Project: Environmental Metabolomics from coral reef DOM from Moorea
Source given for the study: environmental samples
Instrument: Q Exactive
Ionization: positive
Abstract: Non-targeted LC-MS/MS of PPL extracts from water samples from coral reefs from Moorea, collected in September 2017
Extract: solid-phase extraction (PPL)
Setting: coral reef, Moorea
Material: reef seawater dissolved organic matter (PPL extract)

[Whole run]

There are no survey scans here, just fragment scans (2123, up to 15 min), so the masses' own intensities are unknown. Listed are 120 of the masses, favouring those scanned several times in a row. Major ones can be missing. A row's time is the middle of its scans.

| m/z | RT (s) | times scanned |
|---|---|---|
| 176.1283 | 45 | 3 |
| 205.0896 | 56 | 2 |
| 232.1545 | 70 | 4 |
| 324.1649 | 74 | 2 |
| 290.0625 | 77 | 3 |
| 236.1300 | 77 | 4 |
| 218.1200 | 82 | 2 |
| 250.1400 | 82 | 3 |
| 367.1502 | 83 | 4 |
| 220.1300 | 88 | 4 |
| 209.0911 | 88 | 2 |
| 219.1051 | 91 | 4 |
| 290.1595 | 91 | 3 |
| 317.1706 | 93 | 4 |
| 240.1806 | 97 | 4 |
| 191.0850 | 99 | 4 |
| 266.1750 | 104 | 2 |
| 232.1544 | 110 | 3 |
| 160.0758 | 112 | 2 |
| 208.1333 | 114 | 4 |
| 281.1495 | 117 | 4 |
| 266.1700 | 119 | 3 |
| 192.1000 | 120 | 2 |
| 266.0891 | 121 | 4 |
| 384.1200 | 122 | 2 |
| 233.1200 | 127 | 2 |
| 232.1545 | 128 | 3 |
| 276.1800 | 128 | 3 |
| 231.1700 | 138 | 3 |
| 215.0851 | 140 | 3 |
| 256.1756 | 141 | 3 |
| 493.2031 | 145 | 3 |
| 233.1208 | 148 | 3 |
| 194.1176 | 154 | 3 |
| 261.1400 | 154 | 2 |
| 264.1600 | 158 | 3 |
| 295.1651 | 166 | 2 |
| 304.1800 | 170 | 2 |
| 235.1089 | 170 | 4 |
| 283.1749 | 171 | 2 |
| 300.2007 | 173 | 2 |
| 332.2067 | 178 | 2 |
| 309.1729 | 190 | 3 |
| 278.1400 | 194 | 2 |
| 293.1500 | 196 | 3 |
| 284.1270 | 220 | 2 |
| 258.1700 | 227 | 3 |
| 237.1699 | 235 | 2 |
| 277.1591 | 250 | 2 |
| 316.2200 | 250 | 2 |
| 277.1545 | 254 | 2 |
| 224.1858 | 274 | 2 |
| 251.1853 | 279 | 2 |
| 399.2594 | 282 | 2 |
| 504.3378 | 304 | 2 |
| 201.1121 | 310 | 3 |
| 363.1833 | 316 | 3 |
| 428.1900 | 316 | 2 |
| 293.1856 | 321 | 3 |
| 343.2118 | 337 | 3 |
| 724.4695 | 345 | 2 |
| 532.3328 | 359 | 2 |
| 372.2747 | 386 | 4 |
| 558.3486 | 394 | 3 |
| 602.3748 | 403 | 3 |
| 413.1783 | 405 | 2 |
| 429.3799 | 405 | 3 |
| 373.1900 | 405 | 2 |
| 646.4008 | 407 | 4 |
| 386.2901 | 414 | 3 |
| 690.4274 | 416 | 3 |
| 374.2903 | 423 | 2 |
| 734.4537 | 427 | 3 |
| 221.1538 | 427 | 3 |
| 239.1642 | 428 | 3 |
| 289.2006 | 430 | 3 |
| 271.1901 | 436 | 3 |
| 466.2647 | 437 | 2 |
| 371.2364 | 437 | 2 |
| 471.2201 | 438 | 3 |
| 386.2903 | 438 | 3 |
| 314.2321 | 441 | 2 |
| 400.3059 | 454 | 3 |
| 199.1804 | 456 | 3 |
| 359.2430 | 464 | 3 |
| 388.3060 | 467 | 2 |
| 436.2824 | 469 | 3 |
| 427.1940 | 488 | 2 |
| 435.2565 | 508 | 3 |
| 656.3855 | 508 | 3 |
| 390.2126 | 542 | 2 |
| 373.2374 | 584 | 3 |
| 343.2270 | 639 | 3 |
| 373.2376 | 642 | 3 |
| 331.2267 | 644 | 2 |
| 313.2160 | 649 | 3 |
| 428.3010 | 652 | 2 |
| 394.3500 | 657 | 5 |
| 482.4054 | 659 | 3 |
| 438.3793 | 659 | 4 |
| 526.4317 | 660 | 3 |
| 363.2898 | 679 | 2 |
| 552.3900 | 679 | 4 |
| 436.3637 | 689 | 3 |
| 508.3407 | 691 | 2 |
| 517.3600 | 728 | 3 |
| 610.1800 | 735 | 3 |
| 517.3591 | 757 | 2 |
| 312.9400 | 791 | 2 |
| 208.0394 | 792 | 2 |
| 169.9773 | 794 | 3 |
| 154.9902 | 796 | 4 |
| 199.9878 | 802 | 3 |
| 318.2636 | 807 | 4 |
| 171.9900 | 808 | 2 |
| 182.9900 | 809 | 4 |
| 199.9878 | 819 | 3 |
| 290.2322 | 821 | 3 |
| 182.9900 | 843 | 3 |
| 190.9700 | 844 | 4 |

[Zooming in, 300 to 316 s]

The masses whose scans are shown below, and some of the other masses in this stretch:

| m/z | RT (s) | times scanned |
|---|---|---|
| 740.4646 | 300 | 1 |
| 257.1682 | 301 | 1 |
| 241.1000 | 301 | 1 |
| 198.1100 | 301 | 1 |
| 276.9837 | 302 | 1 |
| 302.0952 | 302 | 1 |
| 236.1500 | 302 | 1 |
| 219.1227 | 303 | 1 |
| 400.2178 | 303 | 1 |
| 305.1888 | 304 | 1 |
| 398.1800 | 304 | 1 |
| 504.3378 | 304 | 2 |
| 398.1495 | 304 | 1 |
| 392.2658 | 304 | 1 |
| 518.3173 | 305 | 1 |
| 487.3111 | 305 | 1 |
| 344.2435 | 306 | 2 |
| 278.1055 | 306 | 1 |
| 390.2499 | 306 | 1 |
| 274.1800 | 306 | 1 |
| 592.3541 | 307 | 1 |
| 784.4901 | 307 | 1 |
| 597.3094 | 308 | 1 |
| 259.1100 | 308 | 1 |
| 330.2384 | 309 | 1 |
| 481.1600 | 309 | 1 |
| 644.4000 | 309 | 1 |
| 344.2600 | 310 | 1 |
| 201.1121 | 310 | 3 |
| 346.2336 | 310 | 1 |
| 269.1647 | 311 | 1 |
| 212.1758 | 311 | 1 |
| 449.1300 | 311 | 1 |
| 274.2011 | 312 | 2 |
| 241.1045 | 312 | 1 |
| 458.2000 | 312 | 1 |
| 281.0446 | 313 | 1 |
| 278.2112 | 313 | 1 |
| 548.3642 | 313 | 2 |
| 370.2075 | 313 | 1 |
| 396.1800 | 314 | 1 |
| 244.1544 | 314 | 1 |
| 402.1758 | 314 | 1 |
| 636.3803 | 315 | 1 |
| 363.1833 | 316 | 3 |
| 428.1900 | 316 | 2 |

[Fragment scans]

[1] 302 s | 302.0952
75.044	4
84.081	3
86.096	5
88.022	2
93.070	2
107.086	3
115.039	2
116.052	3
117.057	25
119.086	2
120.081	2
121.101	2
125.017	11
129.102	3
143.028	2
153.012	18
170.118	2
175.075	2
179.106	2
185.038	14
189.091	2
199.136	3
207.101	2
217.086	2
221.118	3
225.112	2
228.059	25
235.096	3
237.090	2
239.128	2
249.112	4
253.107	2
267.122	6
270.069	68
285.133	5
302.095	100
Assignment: Likely formula C15H15N3O2S ([M+H]+, ion C15H16N3O2S+). Estimated probability 0.94.
Peak assignments:
75.044 C3H7O2+
84.081 C5H10N+
116.052 C5H10NS+
117.057 C8H7N+•
125.017 C5H5N2S+
153.012 C6H5N2OS+
185.038 C7H9N2O2S+
228.059 C12H10N3S+
270.069 C14H12N3OS+
302.095 C15H16N3O2S+ (precursor)

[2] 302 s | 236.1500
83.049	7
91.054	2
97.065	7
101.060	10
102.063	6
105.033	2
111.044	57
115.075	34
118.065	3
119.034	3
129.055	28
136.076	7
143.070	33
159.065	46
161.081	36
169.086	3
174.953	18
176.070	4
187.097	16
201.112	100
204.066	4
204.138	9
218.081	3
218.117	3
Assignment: Likely formula C10H18O5 ([M+NH4]+, ion C10H22NO5+). Estimated probability 0.99.
Structure candidates for C10H18O5 [M+NH4]+, most likely first:
6-O-(3-hydroxypropyl) 1-O-methyl hexanedioate, COC(=O)CCCCC(=O)OCCCO: 0.08
7-(3-hydroxypropoxy)-7-oxoheptanoic acid, O=C(O)CCCCCC(=O)OCCCO (in silico): 0.05
not listed: 0.87
Peak assignments:
83.049 C5H7O+
97.065 C6H9O+
101.060 C5H9O2+
111.044 C6H7O2+
115.075 C6H11O2+
129.055 C6H9O3+
143.070 C7H11O3+
159.065 C7H11O4+
161.081 C7H13O4+
187.097 C9H15O4+
201.112 C10H17O4+

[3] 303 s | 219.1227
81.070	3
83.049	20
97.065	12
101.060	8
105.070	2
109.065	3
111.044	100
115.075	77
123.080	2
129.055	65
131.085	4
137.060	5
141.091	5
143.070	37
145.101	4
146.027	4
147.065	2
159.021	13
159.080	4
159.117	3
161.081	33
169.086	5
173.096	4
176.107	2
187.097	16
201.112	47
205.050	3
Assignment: Appears at about the same time as scan 2, and the two masses fit one molecule, C10H18O5, as [M+NH4]+ there and [M+H]+ here. That would make the ion C10H19O5+.
Structure candidates for C10H18O5 [M+H]+, most likely first:
6-O-(3-hydroxypropyl) 1-O-methyl hexanedioate, COC(=O)CCCCC(=O)OCCCO: 0.13
7-(3-hydroxypropoxy)-7-oxoheptanoic acid, O=C(O)CCCCCC(=O)OCCCO (in silico): 0.10
7-(2-methoxyethoxy)-7-oxoheptanoic acid, COCCOC(=O)CCCCCC(=O)O: 0.04
not listed: 0.73
Peak assignments:
83.049 C5H7O+
97.065 C6H9O+
101.060 C5H9O2+
111.044 C6H7O2+
115.075 C6H11O2+
129.055 C6H9O3+
137.060 C8H9O2+
141.091 C8H13O2+
143.070 C7H11O3+
161.081 C7H13O4+
169.086 C9H13O3+
187.097 C9H15O4+
201.112 C10H17O4+

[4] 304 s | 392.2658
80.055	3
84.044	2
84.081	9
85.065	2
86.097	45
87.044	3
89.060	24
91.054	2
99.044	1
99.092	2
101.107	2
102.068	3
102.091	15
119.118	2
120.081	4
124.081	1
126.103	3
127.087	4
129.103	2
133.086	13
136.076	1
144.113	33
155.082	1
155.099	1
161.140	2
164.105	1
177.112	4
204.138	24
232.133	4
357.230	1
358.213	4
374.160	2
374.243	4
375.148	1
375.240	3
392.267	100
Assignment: Likely formula C20H33N5O3 ([M+H]+, ion C20H34N5O3+). Estimated probability 0.93. Class: Carboxylic acids and derivatives.
Peak assignments:
84.081 C5H10N+
86.097 C5H12N+
87.044 C4H7O2+
101.107 C5H13N2+
102.091 C5H12NO+
119.118 C5H15N2O+
120.081 C8H10N+
126.103 C6H12N3+
127.087 C6H11N2O+
129.103 C6H13N2O+
144.113 C6H14N3O+
161.140 C6H17N4O+
204.138 C13H18NO+
232.133 C14H18NO2+
375.240 C20H31N4O3+
392.267 C20H34N5O3+ (precursor)

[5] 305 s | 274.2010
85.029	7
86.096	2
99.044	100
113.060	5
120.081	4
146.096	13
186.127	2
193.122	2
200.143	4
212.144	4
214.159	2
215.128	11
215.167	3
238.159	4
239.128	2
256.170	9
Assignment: Composition C14H28NO4+; not identified further. Estimated probability 0.96.
Peak assignments:
85.029 C4H5O2+
99.044 C5H7O2+
113.060 C6H9O2+
120.081 C8H10N+
146.096 C10H12N+
215.128 C11H19O4+

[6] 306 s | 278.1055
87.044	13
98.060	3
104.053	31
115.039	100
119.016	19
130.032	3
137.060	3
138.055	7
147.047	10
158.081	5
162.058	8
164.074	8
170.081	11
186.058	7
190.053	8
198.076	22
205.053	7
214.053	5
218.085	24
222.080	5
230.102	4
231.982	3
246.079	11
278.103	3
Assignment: Likely formula C11H19NO5S ([M+H]+, ion C11H20NO5S+). Estimated probability 0.96. Class: Carboxylic acids and derivatives.
Peak assignments:
87.044 C4H7O2+
104.053 C4H10NS+
115.039 C5H7O3+
119.016 C4H7O2S+
138.055 C7H8NO2+
147.047 C6H11O2S+
158.081 C7H12NO3+
162.058 C6H12NO2S+
164.074 C6H14NO2S+
170.081 C8H12NO3+
186.058 C8H12NO2S+
190.053 C7H12NO3S+
198.076 C9H12NO4+
205.053 C8H13O4S+
214.053 C9H12NO3S+
218.085 C9H16NO3S+
222.080 C8H16NO4S+
230.102 C10H16NO5+
246.079 C10H16NO4S+
278.103 C11H20NO5S+ (precursor)

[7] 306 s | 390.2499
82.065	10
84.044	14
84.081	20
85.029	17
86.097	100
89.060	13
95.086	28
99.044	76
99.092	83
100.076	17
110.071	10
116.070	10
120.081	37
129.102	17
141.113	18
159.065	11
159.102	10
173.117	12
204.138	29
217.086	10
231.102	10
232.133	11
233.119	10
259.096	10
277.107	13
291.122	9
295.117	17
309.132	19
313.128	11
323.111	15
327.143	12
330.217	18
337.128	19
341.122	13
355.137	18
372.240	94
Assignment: Likely formula C20H31N5O3 ([M+H]+, ion C20H32N5O3+). Estimated probability 0.94. Class: Carboxylic acids and derivatives.
Structure candidates for C20H31N5O3 [M+H]+, most likely first:
Bacithrocin A 1, CC(C)CC(=O)NC(Cc1ccccc1)C(=O)NC(C=O)CCCNC(=N)N: 0.20
CC(C)CC(NC(=O)Cc1ccccc1)C(=O)NC(C=O)CCCN=C(N)N: 0.13
not listed: 0.67
Peak assignments:
82.065 C5H8N+
84.044 C4H6NO+
84.081 C5H10N+
85.029 C4H5O2+
86.097 C5H12N+
95.086 C7H11+
99.044 C5H7O2+
99.092 C5H11N2+
100.076 C5H10NO+
110.071 C5H8N3+
116.070 C5H10NO2+
120.081 C8H10N+
129.102 C6H13N2O+
141.113 C6H13N4+
159.102 C8H15O3+
173.117 C9H17O3+
204.138 C13H18NO+
217.086 C13H13O3+
231.102 C14H15O3+
232.133 C14H18NO2+
233.119 C17H15N+•
259.096 C13H13N3O3+•
330.217 C19H28N3O2+
372.240 C20H30N5O2+

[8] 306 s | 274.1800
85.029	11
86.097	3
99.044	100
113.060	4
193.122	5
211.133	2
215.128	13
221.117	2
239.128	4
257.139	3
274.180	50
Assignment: Composition C17H24NO2+; not identified further. Estimated probability 0.97.
Peak assignments:
85.029 C4H5O2+
99.044 C5H7O2+
193.122 C12H17O2+
274.180 C17H24NO2+ (precursor)

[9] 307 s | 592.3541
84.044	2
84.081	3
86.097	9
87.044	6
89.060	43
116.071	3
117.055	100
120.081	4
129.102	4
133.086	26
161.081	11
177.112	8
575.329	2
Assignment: [M+NH4]+ of C25H50O14, probably COC(=O)COCCOCCOCCOCCOCCOCCOCCOCCOCCOCCOCCO. Estimated probability 0.73. Class: Carboxylic acids and derivatives.
Structure candidates for C25H50O14 [M+NH4]+, most likely first:
COC(=O)COCCOCCOCCOCCOCCOCCOCCOCCOCCOCCOCCO: 0.73
not listed: 0.27
Peak assignments:
87.044 C4H7O2+
89.060 C4H9O2+ (*CCOCCO)
117.055 C5H9O3+
133.086 C6H13O3+ (*CCOCCOCCO)
161.081 C7H13O4+
177.112 C8H17O4+ (*CCOCCOCCOCCO)

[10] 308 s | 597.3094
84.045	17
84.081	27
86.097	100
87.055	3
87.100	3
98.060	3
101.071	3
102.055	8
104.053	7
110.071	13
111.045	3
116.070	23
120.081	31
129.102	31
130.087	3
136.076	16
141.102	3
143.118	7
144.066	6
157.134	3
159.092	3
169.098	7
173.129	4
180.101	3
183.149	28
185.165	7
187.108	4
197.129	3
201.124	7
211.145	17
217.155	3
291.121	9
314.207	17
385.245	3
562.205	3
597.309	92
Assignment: Comes out with scan 9, and together they fit one molecule, C25H50O14, as [M+NH4]+ there and [M+Na]+ here. Without that clue: Fragments with one fitting formula: 169.098 C8H13N2O2+, 144.066 C6H10NO3+, 143.118 C7H15N2O+, 136.076 C8H10NO+, 129.102 C6H13N2O+, 120.081 C8H10N+, 116.070 C5H10NO2+, 110.071 C5H8N3+, 102.055 C4H8NO2+, 86.097 C5H12N+, 84.081 C5H10N+, 84.045 C4H6NO+. Candidate ion formulas, none certain: C23H45N6O12+, score 0.09.

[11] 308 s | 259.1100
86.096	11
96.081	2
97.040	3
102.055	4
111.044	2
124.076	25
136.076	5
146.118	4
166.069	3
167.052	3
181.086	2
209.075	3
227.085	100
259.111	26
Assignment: Level 3: C11H18N2O3S | [M+H]+ | COC(=O)CCCCC1SCC2NC(=O)NC21 or isomer. (Organoheterocyclic compounds > Biotin and derivatives).
Peak assignments:
97.040 C4H5N2O+
166.069 C9H12NS+
167.052 C9H11OS+
209.075 C10H13N2OS+
227.085 C10H15N2O2S+
259.111 C11H19N2O3S+ (precursor)

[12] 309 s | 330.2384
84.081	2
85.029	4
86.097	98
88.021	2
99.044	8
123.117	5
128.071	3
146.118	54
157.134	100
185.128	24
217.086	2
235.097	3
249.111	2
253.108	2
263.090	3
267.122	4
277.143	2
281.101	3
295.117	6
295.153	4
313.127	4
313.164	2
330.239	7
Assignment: Likely formula C16H31N3O4 ([M+H]+, ion C16H32N3O4+). Estimated probability 0.96. Class: Polypeptides.
Peak assignments:
86.097 C5H12N+
99.044 C5H7O2+
123.117 C9H15+
146.118 C7H16NO2+
157.134 C8H17N2O+
185.128 C9H17N2O2+
330.239 C16H32N3O4+ (precursor)

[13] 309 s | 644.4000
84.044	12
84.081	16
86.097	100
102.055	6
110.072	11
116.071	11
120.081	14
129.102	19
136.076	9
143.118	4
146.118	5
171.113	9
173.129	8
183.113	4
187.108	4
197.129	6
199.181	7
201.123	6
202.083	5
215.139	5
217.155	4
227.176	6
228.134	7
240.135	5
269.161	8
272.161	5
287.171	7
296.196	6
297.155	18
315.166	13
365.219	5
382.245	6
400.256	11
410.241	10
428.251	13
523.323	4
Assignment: Fragments with one fitting formula: 173.129 C8H17N2O2+, 171.113 C8H15N2O2+, 136.076 C8H10NO+, 129.102 C6H13N2O+, 120.081 C8H10N+, 116.071 C5H10NO2+, 110.072 C5H8N3+, 102.055 C4H8NO2+, 86.097 C5H12N+, 84.081 C5H10N+, 84.044 C4H6NO+.

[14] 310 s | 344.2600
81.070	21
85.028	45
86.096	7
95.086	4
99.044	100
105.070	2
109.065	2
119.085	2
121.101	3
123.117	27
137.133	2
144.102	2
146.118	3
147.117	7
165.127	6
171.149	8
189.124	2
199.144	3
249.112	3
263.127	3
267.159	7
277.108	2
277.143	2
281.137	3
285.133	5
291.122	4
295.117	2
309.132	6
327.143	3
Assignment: Fragments with one fitting formula: 165.127 C11H17O+, 147.117 C11H15+, 123.117 C9H15+, 99.044 C5H7O2+, 86.096 C5H12N+, 85.028 C4H5O2+, 81.070 C6H9+.

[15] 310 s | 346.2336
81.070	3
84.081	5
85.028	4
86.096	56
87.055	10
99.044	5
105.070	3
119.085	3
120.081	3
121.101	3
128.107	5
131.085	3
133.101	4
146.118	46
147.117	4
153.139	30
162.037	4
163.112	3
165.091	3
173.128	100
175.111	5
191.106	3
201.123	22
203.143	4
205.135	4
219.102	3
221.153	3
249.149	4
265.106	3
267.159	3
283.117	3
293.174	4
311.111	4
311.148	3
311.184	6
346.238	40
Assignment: Likely formula C16H31N3O5 ([M+H]+, ion C16H32N3O5+). Estimated probability 0.94.
Peak assignments:
84.081 C5H10N+
86.096 C5H12N+
87.055 C3H7N2O+
99.044 C5H7O2+
128.107 C7H14NO+
133.101 C10H13+
146.118 C7H16NO2+
147.117 C11H15+
153.139 C9H17N2+
173.128 C8H17N2O2+
175.111 C12H15O+
201.123 C9H17N2O3+

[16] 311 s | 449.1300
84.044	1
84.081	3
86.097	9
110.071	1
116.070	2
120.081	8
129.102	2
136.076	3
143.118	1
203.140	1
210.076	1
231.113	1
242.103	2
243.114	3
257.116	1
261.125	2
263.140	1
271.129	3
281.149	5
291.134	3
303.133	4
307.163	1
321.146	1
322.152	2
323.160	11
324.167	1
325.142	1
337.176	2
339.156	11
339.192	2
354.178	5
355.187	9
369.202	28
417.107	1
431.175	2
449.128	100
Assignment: Fragments with one fitting formula: 136.076 C8H10NO+, 129.102 C6H13N2O+, 120.081 C8H10N+, 116.070 C5H10NO2+, 110.071 C5H8N3+, 86.097 C5H12N+, 84.081 C5H10N+.

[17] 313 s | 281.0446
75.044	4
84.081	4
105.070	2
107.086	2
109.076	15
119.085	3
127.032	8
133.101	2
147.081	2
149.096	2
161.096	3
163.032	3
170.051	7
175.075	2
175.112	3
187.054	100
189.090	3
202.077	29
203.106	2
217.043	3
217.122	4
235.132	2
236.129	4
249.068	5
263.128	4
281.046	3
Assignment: Fragments with one fitting formula: 109.076 C6H9N2+. Candidate ion formulas, none certain: C16H9O5+, score 0.09.

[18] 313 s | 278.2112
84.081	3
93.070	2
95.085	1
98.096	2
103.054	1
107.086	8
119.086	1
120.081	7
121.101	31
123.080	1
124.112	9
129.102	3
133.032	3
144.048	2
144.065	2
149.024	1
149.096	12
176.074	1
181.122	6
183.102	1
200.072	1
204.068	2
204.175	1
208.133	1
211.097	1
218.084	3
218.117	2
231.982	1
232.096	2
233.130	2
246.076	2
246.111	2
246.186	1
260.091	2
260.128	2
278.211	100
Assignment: Composition C17H28NO2+; not identified further. Estimated probability 0.99.
Peak assignments:
84.081 C5H10N+
93.070 C7H9+
98.096 C6H12N+
107.086 C8H11+
120.081 C8H10N+
121.101 C9H13+
124.112 C8H14N+
149.096 C10H13O+
181.122 C11H17O2+
246.186 C16H24NO+
278.211 C17H28NO2+ (precursor)

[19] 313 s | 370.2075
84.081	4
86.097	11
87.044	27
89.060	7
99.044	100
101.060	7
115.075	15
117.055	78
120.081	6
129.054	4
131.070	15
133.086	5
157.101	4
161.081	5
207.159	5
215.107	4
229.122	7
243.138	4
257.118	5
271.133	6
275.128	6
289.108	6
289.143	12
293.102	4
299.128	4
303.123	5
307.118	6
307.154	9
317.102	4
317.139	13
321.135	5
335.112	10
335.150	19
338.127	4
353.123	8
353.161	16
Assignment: Likely formula C15H28O9 ([M+NH4]+, ion C15H32NO9+). Estimated probability 0.95. Class: Carboxylic acids and derivatives.
Structure candidates for C15H28O9 [M+NH4]+, most likely first:
COC(=O)CCOCCOCCOCCOCCOCCC(=O)O: 0.09
COC(=O)CCOCCOCCOCCOCCOCC(=O)OC: 0.04
not listed: 0.87
Peak assignments:
87.044 C4H7O2+
89.060 C4H9O2+
99.044 C5H7O2+
101.060 C5H9O2+
115.075 C6H11O2+
117.055 C5H9O3+
129.054 C6H9O3+
131.070 C6H11O3+
133.086 C6H13O3+
157.101 C12H13+
161.081 C7H13O4+
207.159 C10H23O4+

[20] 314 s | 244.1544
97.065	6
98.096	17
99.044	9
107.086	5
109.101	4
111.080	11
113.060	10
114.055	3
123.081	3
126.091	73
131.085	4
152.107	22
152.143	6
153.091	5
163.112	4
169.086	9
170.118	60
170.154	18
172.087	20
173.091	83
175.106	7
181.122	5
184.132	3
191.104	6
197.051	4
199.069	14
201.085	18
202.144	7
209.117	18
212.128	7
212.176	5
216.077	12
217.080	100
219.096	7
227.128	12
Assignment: Tentative composition C12H22NO4+.

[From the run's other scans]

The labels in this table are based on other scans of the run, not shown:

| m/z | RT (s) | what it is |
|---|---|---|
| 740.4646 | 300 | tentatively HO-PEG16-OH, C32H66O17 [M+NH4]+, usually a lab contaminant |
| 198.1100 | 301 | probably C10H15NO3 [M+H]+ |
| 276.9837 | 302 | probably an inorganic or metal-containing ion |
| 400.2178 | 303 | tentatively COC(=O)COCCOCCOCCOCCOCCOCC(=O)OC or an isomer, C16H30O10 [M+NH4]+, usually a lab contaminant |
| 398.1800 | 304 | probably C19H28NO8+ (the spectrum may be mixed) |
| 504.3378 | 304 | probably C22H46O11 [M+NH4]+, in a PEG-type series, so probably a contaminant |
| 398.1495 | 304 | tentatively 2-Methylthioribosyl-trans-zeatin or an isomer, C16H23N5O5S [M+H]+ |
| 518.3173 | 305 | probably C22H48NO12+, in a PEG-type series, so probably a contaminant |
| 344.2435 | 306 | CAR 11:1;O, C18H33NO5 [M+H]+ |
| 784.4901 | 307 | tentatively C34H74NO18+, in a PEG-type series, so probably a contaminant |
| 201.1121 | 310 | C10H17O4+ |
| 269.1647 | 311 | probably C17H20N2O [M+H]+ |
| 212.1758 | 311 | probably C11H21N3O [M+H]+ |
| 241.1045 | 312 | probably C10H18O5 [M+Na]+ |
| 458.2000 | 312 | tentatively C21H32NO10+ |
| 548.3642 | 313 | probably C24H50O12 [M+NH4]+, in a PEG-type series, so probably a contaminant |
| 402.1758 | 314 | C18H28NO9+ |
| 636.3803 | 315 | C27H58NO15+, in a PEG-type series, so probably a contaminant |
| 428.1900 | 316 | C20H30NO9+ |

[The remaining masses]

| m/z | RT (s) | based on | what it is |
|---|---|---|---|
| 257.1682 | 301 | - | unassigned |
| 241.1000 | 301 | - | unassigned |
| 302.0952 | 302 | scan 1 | probably C15H15N3O2S [M+H]+ |
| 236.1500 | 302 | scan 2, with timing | probably [M+NH4]+ of the molecule that gives 219.1227 (C10H18O5) |
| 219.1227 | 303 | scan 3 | probably C10H18O5 [M+H]+ |
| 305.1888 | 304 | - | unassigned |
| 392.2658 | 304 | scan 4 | probably C20H33N5O3 [M+H]+ |
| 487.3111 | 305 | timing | probably [M+H]+ of the molecule that gives 504.3378 (C22H46O11), in a PEG-type series, so probably a contaminant |
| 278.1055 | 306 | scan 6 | probably C11H19NO5S [M+H]+ |
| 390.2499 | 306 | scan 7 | probably C20H31N5O3 [M+H]+ |
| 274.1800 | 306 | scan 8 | C17H24NO2+ |
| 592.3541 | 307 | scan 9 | likely COC(=O)COCCOCCOCCOCCOCCOCCOCCOCCOCCOCCOCCO, C25H50O14 [M+NH4]+, usually a lab contaminant |
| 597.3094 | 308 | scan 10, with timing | probably [M+Na]+ of the molecule that gives 592.3541 (likely COC(=O)COCCOCCOCCOCCOCCOCCOCCOCCOCCOCCOCCO), usually a lab contaminant |
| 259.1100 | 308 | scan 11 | tentatively COC(=O)CCCCC1SCC2NC(=O)NC21 or an isomer, C11H18N2O3S [M+H]+ |
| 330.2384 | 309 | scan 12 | probably C16H31N3O4 [M+H]+ |
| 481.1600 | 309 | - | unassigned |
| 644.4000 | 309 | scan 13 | unassigned |
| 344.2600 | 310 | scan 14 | unassigned |
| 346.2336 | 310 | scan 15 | probably C16H31N3O5 [M+H]+ |
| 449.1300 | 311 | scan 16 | unassigned |
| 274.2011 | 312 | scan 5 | C14H28NO4+ |
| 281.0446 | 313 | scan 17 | unassigned |
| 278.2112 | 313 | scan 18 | C17H28NO2+ |
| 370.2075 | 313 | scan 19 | probably C15H28O9 [M+NH4]+ |
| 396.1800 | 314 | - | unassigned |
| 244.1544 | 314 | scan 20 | tentatively C12H22NO4+ |
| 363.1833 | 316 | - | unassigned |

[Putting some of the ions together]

- At 303 s, 2 masses probably come from one molecule, C10H18O5: 219.1227 [M+H]+ and 236.1500 [M+NH4]+.
- At 304 s, 2 masses probably come from one molecule, C22H46O11, in a PEG-type series, so probably a contaminant: 504.3378 [M+NH4]+ and 487.3111 [M+H]+.
- At 307 s, 2 masses probably come from one molecule, likely COC(=O)COCCOCCOCCOCCOCCOCCOCCOCCOCCOCCOCCO (C25H50O14), usually a lab contaminant: 592.3541 [M+NH4]+ and 597.3094 [M+Na]+.